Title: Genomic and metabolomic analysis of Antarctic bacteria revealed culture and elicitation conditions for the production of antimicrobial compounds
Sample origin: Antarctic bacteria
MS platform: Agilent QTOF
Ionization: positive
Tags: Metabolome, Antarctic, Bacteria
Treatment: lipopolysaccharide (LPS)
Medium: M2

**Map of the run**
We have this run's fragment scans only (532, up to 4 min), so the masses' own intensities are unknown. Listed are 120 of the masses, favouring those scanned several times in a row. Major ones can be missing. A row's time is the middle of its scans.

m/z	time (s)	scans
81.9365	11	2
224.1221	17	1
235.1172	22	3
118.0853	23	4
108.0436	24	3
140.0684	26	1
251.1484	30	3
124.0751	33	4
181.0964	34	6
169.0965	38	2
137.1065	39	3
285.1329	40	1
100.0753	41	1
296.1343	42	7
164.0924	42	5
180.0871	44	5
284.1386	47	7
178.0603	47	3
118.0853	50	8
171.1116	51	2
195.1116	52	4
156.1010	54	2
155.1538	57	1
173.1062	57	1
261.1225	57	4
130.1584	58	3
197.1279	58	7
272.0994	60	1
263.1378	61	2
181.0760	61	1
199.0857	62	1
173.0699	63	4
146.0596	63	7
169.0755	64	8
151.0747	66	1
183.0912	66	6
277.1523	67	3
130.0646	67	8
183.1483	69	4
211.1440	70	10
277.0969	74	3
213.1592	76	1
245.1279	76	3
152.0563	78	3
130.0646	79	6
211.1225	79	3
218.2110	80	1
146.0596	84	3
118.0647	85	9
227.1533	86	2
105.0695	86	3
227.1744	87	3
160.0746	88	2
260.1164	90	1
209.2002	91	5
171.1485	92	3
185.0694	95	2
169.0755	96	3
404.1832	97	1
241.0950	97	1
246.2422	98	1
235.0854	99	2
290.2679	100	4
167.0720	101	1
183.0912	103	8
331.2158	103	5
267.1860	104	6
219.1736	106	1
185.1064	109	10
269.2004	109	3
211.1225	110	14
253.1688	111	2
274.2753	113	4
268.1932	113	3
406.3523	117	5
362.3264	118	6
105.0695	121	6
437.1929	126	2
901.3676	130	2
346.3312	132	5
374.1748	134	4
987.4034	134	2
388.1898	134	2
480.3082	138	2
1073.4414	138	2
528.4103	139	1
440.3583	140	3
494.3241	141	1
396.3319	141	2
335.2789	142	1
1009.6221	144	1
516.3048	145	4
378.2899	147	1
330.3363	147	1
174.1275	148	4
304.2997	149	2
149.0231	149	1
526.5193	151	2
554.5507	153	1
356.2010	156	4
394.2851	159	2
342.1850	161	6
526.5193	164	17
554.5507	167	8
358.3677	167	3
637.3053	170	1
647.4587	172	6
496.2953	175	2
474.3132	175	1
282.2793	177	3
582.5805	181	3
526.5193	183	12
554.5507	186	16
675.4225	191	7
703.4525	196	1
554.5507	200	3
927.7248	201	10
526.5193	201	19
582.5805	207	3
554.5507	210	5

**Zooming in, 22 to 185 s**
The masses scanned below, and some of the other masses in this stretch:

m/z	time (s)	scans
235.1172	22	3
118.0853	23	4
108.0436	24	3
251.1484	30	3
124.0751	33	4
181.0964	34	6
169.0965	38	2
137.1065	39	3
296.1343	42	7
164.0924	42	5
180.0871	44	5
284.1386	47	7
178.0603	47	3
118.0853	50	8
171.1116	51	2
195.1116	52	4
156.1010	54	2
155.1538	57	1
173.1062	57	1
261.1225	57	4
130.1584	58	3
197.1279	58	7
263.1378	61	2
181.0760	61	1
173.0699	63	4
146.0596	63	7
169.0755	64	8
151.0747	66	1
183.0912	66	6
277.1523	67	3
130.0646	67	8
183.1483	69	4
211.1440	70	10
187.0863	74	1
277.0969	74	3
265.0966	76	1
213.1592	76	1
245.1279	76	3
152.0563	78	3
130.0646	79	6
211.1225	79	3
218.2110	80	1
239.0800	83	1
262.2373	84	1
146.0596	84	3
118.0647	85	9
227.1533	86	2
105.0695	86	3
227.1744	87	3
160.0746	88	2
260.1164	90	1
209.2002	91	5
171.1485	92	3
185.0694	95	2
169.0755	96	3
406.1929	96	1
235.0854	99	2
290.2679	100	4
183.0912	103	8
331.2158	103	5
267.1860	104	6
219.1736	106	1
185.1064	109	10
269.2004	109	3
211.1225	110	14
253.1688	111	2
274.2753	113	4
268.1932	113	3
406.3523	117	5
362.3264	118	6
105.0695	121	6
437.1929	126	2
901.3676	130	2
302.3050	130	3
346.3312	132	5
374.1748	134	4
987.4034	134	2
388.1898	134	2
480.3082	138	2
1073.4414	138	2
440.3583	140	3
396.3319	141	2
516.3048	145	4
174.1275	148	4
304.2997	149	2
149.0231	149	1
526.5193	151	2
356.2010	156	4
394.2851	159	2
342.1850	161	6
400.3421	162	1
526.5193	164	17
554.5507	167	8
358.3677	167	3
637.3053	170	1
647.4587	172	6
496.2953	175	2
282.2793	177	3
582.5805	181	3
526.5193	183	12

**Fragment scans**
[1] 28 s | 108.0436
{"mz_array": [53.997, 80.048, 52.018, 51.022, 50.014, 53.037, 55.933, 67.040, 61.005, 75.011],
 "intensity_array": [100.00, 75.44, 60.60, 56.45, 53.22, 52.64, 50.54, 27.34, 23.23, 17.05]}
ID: Ion C6H6NO+, likely [M+H]+ of C6H5NO; structure open.
Assigned peaks:
m/z 51.022 C4H3+
m/z 52.018 C3H2N+
m/z 53.037 C4H5+
m/z 53.997 C2NO+
m/z 80.048 C5H6N+

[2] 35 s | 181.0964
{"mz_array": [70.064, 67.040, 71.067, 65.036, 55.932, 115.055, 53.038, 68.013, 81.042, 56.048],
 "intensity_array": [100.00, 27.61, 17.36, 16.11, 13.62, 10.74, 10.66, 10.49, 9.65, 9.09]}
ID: The ion is C9H13N2O2+.
Assigned peaks:
m/z 53.038 C4H5+
m/z 56.048 C3H6N+
m/z 68.013 C3H2NO+
m/z 70.064 C4H8N+

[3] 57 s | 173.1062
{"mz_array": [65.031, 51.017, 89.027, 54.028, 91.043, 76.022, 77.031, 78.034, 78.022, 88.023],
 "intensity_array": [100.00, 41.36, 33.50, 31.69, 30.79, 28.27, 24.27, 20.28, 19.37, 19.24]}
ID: Tentative composition C11H13N2+. A better scan would help confirm this. Some main peaks are unassigned, so the spectrum may be mixed.

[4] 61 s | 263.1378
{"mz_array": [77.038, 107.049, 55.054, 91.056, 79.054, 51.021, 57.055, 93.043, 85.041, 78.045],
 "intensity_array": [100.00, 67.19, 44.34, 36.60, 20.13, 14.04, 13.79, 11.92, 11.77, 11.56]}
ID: Ion C14H19N2O3+, likely [M+H]+ of C14H18N2O3; structure open.
Assigned peaks:
m/z 51.021 C4H3+
m/z 55.054 C4H7+
m/z 77.038 C6H5+
m/z 79.054 C6H7+
m/z 85.041 C3H5N2O+
m/z 93.043 C5H5N2+
m/z 107.049 C7H7O+

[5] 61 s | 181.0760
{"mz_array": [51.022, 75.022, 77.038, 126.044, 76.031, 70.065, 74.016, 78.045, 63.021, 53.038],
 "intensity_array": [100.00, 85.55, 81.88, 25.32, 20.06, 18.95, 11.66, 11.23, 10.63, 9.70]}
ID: The ion is C12H9N2+.
Assigned peaks:
m/z 51.022 C4H3+
m/z 53.038 C4H5+
m/z 63.021 C5H3+
m/z 77.038 C6H5+

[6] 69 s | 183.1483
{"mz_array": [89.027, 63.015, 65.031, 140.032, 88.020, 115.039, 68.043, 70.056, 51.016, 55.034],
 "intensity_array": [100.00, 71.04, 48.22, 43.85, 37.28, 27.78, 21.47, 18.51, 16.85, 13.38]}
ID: Tentative composition C10H19N2O+. A better scan would help confirm this. Some main peaks are unassigned, so the spectrum may be mixed.

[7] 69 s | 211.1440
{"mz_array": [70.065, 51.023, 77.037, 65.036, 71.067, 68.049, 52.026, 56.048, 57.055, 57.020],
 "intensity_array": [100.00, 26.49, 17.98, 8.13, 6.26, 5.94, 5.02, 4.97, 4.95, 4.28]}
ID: Tentatively Cyclo(proline-leucine), CC(C)CC1NC(=O)C2CCCN2C1=O or a related isomer (C11H18N2O2, [M+H]+).
Assigned peaks:
m/z 51.023 C4H3+
m/z 56.048 C3H6N+
m/z 68.049 C4H6N+
m/z 70.065 C4H8N+
m/z 77.037 C6H5+

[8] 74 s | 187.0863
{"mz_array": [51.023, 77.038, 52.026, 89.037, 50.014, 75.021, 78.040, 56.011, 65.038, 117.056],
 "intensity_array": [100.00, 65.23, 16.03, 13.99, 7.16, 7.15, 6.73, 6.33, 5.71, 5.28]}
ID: Tentative composition C11H11N2O+.
Assigned peaks:
m/z 51.023 C4H3+
m/z 56.011 C2H2NO+
m/z 65.038 C5H5+
m/z 77.038 C6H5+
m/z 89.037 C7H5+

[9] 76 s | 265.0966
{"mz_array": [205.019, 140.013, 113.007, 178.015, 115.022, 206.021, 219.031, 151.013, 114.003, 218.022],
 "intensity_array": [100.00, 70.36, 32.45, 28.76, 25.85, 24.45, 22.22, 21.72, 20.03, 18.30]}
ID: Tentative composition C16H13N2O2+. A better scan would help confirm this. Some main peaks are unassigned, so the spectrum may be mixed.

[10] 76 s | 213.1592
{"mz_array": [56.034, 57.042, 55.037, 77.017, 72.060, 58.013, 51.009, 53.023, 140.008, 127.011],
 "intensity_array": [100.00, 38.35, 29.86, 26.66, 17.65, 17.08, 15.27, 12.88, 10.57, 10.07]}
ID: Tentative composition C11H21N2O2+. A better scan would help confirm this. Some main peaks are unassigned, so the spectrum may be mixed.

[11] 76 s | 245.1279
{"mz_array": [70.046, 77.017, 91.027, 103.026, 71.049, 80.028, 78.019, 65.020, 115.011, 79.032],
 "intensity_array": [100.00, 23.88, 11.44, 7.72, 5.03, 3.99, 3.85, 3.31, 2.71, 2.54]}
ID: Tentative composition C14H17N2O2+. A better scan would help confirm this. Some main peaks are unassigned, so the spectrum may be mixed.

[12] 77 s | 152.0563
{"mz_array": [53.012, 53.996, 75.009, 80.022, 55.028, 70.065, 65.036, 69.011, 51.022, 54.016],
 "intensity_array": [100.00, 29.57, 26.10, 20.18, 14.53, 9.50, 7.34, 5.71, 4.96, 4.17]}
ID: The ion is C5H6N5O+.
Assigned peaks:
m/z 53.012 C2HN2+
m/z 53.996 C2NO+
m/z 55.028 C2H3N2+

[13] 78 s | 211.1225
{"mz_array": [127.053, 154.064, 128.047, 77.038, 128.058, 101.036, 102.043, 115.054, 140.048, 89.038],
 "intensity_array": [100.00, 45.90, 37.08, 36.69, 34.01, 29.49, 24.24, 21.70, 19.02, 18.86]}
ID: Ion C14H15N2+, likely [M+H]+ of C14H14N2; structure open.
Assigned peaks:
m/z 77.038 C6H5+
m/z 89.038 C7H5+
m/z 115.054 C9H7+
m/z 127.053 C10H7+
m/z 128.047 C9H6N+
m/z 140.048 C10H6N+
m/z 154.064 C11H8N+
Candidates for C14H14N2 [M+H]+, with the chance of each:
1-propyl-9H-pyrido[3,4-b]indole, CCCc1nccc2c1[nH]c1ccccc12 (0.41)
none of these (0.59)

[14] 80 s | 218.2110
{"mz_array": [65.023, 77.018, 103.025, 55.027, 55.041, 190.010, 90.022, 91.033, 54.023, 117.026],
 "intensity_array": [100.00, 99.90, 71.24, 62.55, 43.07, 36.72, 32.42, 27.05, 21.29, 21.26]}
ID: Tentative composition C12H28NO2+. A better scan would help confirm this. Some main peaks are unassigned, so the spectrum may be mixed.

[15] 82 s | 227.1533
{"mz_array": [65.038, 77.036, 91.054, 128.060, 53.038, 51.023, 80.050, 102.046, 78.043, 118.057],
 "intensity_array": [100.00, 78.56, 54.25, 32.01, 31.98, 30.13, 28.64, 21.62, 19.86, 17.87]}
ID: Tentative composition C15H19N2+.
Assigned peaks:
m/z 51.023 C4H3+
m/z 53.038 C4H5+
m/z 65.038 C5H5+
m/z 80.050 C5H6N+
m/z 91.054 C7H7+

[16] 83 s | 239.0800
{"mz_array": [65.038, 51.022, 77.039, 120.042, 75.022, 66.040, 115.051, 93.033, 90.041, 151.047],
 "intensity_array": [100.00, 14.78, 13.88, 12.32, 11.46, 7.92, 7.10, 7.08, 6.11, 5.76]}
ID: Tentative composition C14H11N2O2+. This ion alone may not settle the call.
Assigned peaks:
m/z 51.022 C4H3+
m/z 65.038 C5H5+
m/z 77.039 C6H5+
m/z 93.033 C6H5O+

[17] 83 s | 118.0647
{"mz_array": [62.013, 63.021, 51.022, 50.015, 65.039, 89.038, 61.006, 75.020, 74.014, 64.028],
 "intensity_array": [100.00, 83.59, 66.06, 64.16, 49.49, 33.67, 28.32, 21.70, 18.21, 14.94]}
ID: The ion is C8H8N+. Likely class: Indoles and derivatives.
Assigned peaks:
m/z 51.022 C4H3+
m/z 65.039 C5H5+
m/z 89.038 C7H5+

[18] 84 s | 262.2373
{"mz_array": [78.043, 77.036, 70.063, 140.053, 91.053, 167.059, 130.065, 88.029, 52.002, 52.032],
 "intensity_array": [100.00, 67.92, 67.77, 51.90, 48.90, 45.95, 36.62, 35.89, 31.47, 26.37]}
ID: Tentative composition C14H32NO3+. A better scan would help confirm this. Some main peaks are unassigned, so the spectrum may be mixed.

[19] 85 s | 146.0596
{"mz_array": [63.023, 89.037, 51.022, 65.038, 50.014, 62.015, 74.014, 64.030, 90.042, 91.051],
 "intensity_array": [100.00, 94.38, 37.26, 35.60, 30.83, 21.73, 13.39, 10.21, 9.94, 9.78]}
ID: The ion is C9H8NO+.
Assigned peaks:
m/z 51.022 C4H3+
m/z 63.023 C5H3+
m/z 65.038 C5H5+
m/z 89.037 C7H5+

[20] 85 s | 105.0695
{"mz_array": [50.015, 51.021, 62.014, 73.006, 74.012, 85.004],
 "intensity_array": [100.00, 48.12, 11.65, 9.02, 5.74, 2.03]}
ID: The ion is C8H9+.
Assigned peaks:
m/z 51.021 C4H3+

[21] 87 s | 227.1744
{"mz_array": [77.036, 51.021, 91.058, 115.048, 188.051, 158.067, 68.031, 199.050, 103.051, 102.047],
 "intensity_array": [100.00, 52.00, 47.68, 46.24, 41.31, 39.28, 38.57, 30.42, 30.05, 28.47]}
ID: Tentative composition C12H23N2O2+. A better scan would help confirm this. Some main peaks are unassigned, so the spectrum may be mixed.

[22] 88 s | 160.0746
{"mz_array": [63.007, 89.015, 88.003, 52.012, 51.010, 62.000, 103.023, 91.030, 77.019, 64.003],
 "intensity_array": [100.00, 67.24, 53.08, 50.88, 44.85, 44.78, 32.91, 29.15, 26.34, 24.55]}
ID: The ion is C10H10NO+. A better scan would help confirm this. Some main peaks are unassigned, so the spectrum may be mixed.

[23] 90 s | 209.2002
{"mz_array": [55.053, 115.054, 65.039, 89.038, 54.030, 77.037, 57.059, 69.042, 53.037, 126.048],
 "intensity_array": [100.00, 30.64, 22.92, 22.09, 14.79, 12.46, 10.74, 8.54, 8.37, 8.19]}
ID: The ion is C13H25N2+.
Assigned peaks:
m/z 53.037 C4H5+
m/z 55.053 C4H7+
m/z 65.039 C5H5+
m/z 77.037 C6H5+
m/z 89.038 C7H5+

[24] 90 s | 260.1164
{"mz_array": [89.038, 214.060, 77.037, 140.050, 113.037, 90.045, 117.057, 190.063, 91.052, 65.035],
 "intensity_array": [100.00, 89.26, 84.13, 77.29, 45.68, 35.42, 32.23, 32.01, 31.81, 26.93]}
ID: No confident formula. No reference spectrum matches.

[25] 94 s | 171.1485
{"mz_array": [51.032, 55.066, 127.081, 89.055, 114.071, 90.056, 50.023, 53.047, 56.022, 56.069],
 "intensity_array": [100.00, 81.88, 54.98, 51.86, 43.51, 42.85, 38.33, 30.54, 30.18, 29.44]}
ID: Tentative composition C9H19N2O+. A better scan would help confirm this. Some main peaks are unassigned, so the spectrum may be mixed.

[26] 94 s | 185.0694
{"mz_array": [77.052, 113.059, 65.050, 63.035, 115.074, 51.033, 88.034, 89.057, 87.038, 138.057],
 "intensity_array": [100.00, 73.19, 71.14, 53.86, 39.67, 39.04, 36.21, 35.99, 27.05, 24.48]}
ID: The ion is C11H9N2O+. A better scan would help confirm this. Some main peaks are unassigned, so the spectrum may be mixed.

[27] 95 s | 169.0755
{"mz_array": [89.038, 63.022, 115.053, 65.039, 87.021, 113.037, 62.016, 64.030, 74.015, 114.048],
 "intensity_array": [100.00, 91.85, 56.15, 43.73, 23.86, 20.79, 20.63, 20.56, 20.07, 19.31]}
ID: Tentatively Norharman, c1ccc2c(c1)[nH]c1cnccc12 (C11H8N2, [M+H]+).
Assigned peaks:
m/z 63.022 C5H3+
m/z 65.039 C5H5+
m/z 89.038 C7H5+
m/z 113.037 C9H5+
m/z 115.053 C9H7+
Candidates for C11H8N2 [M+H]+, with the chance of each:
Norharman, c1ccc2c(c1)[nH]c1cnccc12 (0.53)
C1=Cc2c[nH]c3cccc(c23)C=N1 (0.04)
none of these (0.43)

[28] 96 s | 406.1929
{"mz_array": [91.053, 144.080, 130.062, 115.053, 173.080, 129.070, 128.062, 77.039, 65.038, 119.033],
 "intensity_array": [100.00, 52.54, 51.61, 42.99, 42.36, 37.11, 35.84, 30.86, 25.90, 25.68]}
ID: By mass alone: 129.070 C10H9+, 77.039 C6H5+. No confident formula. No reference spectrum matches.

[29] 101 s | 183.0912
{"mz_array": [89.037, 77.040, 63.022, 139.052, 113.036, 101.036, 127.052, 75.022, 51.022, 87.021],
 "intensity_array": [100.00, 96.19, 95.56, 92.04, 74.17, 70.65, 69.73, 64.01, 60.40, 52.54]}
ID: Ion C12H11N2+, likely [M+H]+ of C12H10N2; structure open.
Assigned peaks:
m/z 51.022 C4H3+
m/z 63.022 C5H3+
m/z 89.037 C7H5+
m/z 127.052 C10H7+
m/z 139.052 C11H7+
Candidates for C12H10N2 [M+H]+, with the chance of each:
5,10-dihydrophenazine, c1ccc2c(c1)Nc1ccccc1N2 (0.07)
9H-carbazol-3-amine, Nc1ccc2[nH]c3ccccc3c2c1 (0.05)
none of these (0.88)

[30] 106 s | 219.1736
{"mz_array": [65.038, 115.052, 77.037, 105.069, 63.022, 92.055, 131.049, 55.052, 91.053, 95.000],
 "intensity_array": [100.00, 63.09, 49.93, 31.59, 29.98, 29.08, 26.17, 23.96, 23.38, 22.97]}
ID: The ion is C15H23O+.
Assigned peaks:
m/z 63.022 C5H3+
m/z 65.038 C5H5+
m/z 77.037 C6H5+
m/z 91.053 C7H7+
m/z 105.069 C8H9+
m/z 115.052 C9H7+

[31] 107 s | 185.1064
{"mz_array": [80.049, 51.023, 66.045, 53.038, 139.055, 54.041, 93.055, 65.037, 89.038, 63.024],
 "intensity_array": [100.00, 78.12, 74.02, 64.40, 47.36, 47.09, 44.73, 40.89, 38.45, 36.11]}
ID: Ion C12H13N2+, likely [M+H]+ of C12H12N2; structure open.
Assigned peaks:
m/z 51.023 C4H3+
m/z 53.038 C4H5+
m/z 63.024 C5H3+
m/z 65.037 C5H5+
m/z 80.049 C5H6N+
m/z 89.038 C7H5+

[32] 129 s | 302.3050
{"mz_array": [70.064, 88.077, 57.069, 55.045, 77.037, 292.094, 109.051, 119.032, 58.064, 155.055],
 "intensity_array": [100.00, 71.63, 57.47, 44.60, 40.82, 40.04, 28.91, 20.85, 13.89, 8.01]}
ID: Ion C18H40NO2+, likely [M+H]+ of C18H39NO2; structure open.
Assigned peaks:
m/z 57.069 C4H9+
m/z 58.064 C3H8N+
m/z 70.064 C4H8N+
m/z 88.077 C4H10NO+
Candidates, with the chance of each:
2,2'-(Tetradecylimino)diethanol, CCCCCCCCCCCCCCN(CCO)CCO as [M+H]+ (0.36)
stearic acid, CCCCCCCCCCCCCCCCCC(=O)O as [M+NH4]+ (0.06)
none of these (0.58)

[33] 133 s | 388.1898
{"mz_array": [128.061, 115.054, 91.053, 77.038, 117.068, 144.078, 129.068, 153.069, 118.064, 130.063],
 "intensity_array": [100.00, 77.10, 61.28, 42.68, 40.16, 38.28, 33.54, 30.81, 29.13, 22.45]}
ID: Ranked ion formulas (unconfirmed): C25H26NO3+ 0.70. Assuming C25H26NO3+: assigned product ions: 153.069 C12H9+, 129.068 C10H9+, 118.064 C8H8N+, 117.068 C9H9+, 115.054 C9H7+, 91.053 C7H7+, 77.038 C6H5+. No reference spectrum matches.

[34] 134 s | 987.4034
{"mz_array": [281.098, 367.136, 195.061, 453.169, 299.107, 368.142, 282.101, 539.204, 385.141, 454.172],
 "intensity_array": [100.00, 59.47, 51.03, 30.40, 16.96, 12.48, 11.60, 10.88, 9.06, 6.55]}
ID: Ion C44H68NaO23+, likely [M+Na]+ of C44H68O23; structure open.
Assigned peaks:
m/z 195.061 C8H12NaO4+
Candidates for C44H68O23 [M+Na]+, with the chance of each:
CC(O)CC(=O)OC(C)CC(=O)OC(C)CC(=O)OC(C)CC(=O)OC(C)CC(=O)OC(C)CC(=O)OC(C)CC(=O)OC(C)CC(=O)OC(C)CC(=O)OC(C)CC(=O)OC(C)CC(=O)O (in silico) (0.22)
none of these (0.78)

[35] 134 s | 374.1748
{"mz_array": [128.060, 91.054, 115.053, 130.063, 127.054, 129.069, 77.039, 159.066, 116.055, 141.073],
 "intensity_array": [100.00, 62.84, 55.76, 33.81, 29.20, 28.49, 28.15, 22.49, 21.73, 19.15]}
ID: By mass alone: 91.054 C7H7+. Possible markers: 91.054 (benzyl or tropylium). No confident formula. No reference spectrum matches.

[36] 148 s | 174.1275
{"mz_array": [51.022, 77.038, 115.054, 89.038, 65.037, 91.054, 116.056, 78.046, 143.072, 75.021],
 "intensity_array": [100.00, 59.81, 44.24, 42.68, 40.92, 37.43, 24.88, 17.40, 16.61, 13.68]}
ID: The ion is C12H16N+.
Assigned peaks:
m/z 51.022 C4H3+
m/z 65.037 C5H5+
m/z 77.038 C6H5+
m/z 89.038 C7H5+
m/z 91.054 C7H7+
m/z 115.054 C9H7+

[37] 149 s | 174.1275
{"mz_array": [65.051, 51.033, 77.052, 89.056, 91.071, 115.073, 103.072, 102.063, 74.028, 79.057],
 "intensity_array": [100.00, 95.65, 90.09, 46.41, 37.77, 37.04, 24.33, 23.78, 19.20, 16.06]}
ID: The ion is C12H16N+. A better scan would help confirm this. Some main peaks are unassigned, so the spectrum may be mixed.

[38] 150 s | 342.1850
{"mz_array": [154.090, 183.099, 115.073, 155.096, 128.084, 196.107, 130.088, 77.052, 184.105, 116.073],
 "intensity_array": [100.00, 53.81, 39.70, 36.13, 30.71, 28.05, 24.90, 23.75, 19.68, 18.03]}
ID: No confident formula. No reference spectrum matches.

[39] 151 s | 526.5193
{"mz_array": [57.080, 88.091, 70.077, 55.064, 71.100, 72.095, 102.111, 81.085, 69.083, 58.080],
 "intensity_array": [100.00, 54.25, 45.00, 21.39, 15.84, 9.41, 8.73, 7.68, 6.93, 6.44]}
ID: The ion is C33H68NO3+. A better scan would help confirm this. Some main peaks are unassigned, so the spectrum may be mixed.

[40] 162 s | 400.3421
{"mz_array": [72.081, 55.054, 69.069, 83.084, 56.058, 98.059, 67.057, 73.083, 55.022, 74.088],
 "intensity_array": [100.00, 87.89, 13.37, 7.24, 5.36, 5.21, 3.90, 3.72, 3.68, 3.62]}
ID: The ion is C23H46NO4+. Likely class: Carboxylic acids and derivatives.
Assigned peaks:
m/z 55.054 C4H7+
m/z 69.069 C5H9+
m/z 72.081 C4H10N+
m/z 83.084 C6H11+
m/z 98.059 C5H8NO+

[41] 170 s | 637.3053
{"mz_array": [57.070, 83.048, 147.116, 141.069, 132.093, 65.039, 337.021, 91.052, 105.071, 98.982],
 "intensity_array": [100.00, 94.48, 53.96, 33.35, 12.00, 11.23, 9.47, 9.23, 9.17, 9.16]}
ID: Formula C23H46N6O13 ([M+Na]+), rings plus double bonds: 4. No structure assigned.
Assigned peaks:
m/z 57.070 C4H9+
m/z 65.039 C5H5+
m/z 83.048 C5H7O+
m/z 105.071 C8H9+
m/z 147.116 C11H15+

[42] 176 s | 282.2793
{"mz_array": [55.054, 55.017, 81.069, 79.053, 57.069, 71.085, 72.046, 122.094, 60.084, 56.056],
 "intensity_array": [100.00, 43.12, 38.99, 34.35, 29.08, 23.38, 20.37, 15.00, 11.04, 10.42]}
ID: The ion is C18H36NO+. May be an in-source fragment.
Assigned peaks:
m/z 55.017 C3H3O+
m/z 55.054 C4H7+
m/z 57.069 C4H9+
m/z 71.085 C5H11+
m/z 72.046 C3H6NO+
m/z 79.053 C6H7+
m/z 81.069 C6H9+

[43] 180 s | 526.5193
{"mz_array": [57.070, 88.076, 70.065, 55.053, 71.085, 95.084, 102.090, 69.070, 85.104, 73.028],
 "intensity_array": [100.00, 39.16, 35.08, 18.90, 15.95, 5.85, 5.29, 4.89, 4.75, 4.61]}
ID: The ion is C33H68NO3+.
Assigned peaks:
m/z 55.053 C4H7+
m/z 57.070 C4H9+
m/z 69.070 C5H9+
m/z 71.085 C5H11+
m/z 73.028 C3H5O2+
m/z 95.084 C7H11+

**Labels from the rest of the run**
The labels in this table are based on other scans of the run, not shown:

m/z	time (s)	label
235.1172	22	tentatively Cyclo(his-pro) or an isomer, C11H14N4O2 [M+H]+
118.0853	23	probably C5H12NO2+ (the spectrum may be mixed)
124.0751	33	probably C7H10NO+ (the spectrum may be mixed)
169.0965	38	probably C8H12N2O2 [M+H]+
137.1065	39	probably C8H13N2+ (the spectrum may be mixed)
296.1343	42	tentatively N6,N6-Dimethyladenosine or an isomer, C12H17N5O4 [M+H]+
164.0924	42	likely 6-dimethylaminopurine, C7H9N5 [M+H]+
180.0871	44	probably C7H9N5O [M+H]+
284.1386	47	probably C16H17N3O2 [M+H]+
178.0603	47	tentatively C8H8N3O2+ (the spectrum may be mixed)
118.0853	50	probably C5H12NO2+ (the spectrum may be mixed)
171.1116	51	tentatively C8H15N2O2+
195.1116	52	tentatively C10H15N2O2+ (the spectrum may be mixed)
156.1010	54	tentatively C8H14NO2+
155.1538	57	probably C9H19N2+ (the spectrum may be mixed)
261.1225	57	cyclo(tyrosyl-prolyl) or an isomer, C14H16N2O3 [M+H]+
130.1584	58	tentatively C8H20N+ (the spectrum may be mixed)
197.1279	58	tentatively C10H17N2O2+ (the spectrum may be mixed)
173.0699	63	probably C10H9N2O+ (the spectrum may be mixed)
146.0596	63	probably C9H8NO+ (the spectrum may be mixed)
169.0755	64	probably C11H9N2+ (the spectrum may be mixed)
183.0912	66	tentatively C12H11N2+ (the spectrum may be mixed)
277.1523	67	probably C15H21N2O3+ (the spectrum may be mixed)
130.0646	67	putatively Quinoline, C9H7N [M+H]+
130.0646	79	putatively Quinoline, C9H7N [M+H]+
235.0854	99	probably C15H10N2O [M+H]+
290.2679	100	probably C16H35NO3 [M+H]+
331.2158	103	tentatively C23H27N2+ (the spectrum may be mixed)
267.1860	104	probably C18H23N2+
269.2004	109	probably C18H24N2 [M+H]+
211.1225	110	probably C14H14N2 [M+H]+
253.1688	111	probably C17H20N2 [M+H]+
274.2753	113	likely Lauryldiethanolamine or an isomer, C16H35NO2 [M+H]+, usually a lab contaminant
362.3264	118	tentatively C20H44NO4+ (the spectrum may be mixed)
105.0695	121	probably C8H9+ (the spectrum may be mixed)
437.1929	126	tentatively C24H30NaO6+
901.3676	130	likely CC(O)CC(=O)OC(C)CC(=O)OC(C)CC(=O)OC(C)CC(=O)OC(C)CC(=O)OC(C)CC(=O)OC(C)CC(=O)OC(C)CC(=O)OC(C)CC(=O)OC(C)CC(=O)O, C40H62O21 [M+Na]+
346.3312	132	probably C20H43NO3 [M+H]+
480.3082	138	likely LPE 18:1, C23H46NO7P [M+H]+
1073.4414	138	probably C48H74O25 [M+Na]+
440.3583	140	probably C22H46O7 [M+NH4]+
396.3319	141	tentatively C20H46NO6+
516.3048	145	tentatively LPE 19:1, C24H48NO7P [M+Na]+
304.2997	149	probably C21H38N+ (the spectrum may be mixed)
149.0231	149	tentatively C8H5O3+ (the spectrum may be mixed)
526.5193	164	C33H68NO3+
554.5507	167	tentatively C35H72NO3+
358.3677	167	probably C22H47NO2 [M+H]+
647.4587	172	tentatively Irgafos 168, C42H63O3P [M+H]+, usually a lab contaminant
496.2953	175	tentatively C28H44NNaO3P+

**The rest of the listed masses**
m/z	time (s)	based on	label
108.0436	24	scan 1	probably C6H5NO [M+H]+
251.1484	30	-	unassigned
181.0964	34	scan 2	C9H13N2O2+
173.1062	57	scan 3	tentatively C11H13N2+ (the spectrum may be mixed)
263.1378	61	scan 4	probably C14H18N2O3 [M+H]+
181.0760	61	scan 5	C12H9N2+
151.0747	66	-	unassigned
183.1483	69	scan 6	tentatively C10H19N2O+ (the spectrum may be mixed)
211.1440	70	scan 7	tentatively Cyclo(proline-leucine) or an isomer, C11H18N2O2 [M+H]+
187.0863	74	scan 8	tentatively C11H11N2O+
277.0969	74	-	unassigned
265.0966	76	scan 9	tentatively C16H13N2O2+ (the spectrum may be mixed)
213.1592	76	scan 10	tentatively C11H21N2O2+ (the spectrum may be mixed)
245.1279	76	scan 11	tentatively C14H17N2O2+ (the spectrum may be mixed)
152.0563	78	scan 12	C5H6N5O+
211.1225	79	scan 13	probably C14H14N2 [M+H]+
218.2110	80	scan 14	tentatively C12H28NO2+ (the spectrum may be mixed)
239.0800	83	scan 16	tentatively C14H11N2O2+
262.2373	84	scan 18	tentatively C14H32NO3+ (the spectrum may be mixed)
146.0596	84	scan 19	C9H8NO+
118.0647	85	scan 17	C8H8N+
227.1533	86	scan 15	tentatively C15H19N2+
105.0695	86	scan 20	C8H9+
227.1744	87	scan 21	tentatively C12H23N2O2+ (the spectrum may be mixed)
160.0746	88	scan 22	probably C10H10NO+ (the spectrum may be mixed)
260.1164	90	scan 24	unassigned
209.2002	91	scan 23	C13H25N2+
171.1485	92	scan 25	tentatively C9H19N2O+ (the spectrum may be mixed)
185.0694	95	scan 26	probably C11H9N2O+ (the spectrum may be mixed)
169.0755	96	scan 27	tentatively Norharman, C11H8N2 [M+H]+
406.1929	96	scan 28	unassigned
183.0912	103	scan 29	probably C12H10N2 [M+H]+
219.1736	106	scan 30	C15H23O+
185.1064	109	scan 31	probably C12H12N2 [M+H]+
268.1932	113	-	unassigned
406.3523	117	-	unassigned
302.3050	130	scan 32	probably C18H39NO2 [M+H]+
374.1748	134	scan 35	unassigned
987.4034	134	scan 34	probably C44H68O23 [M+Na]+
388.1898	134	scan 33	unassigned
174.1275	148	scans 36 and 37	C12H16N+
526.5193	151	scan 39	probably C33H68NO3+ (the spectrum may be mixed)
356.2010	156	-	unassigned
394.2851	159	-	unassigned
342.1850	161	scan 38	unassigned
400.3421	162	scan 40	C23H46NO4+
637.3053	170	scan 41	probably C23H46N6O13 [M+Na]+
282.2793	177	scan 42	C18H36NO+
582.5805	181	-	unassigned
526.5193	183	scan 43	C33H68NO3+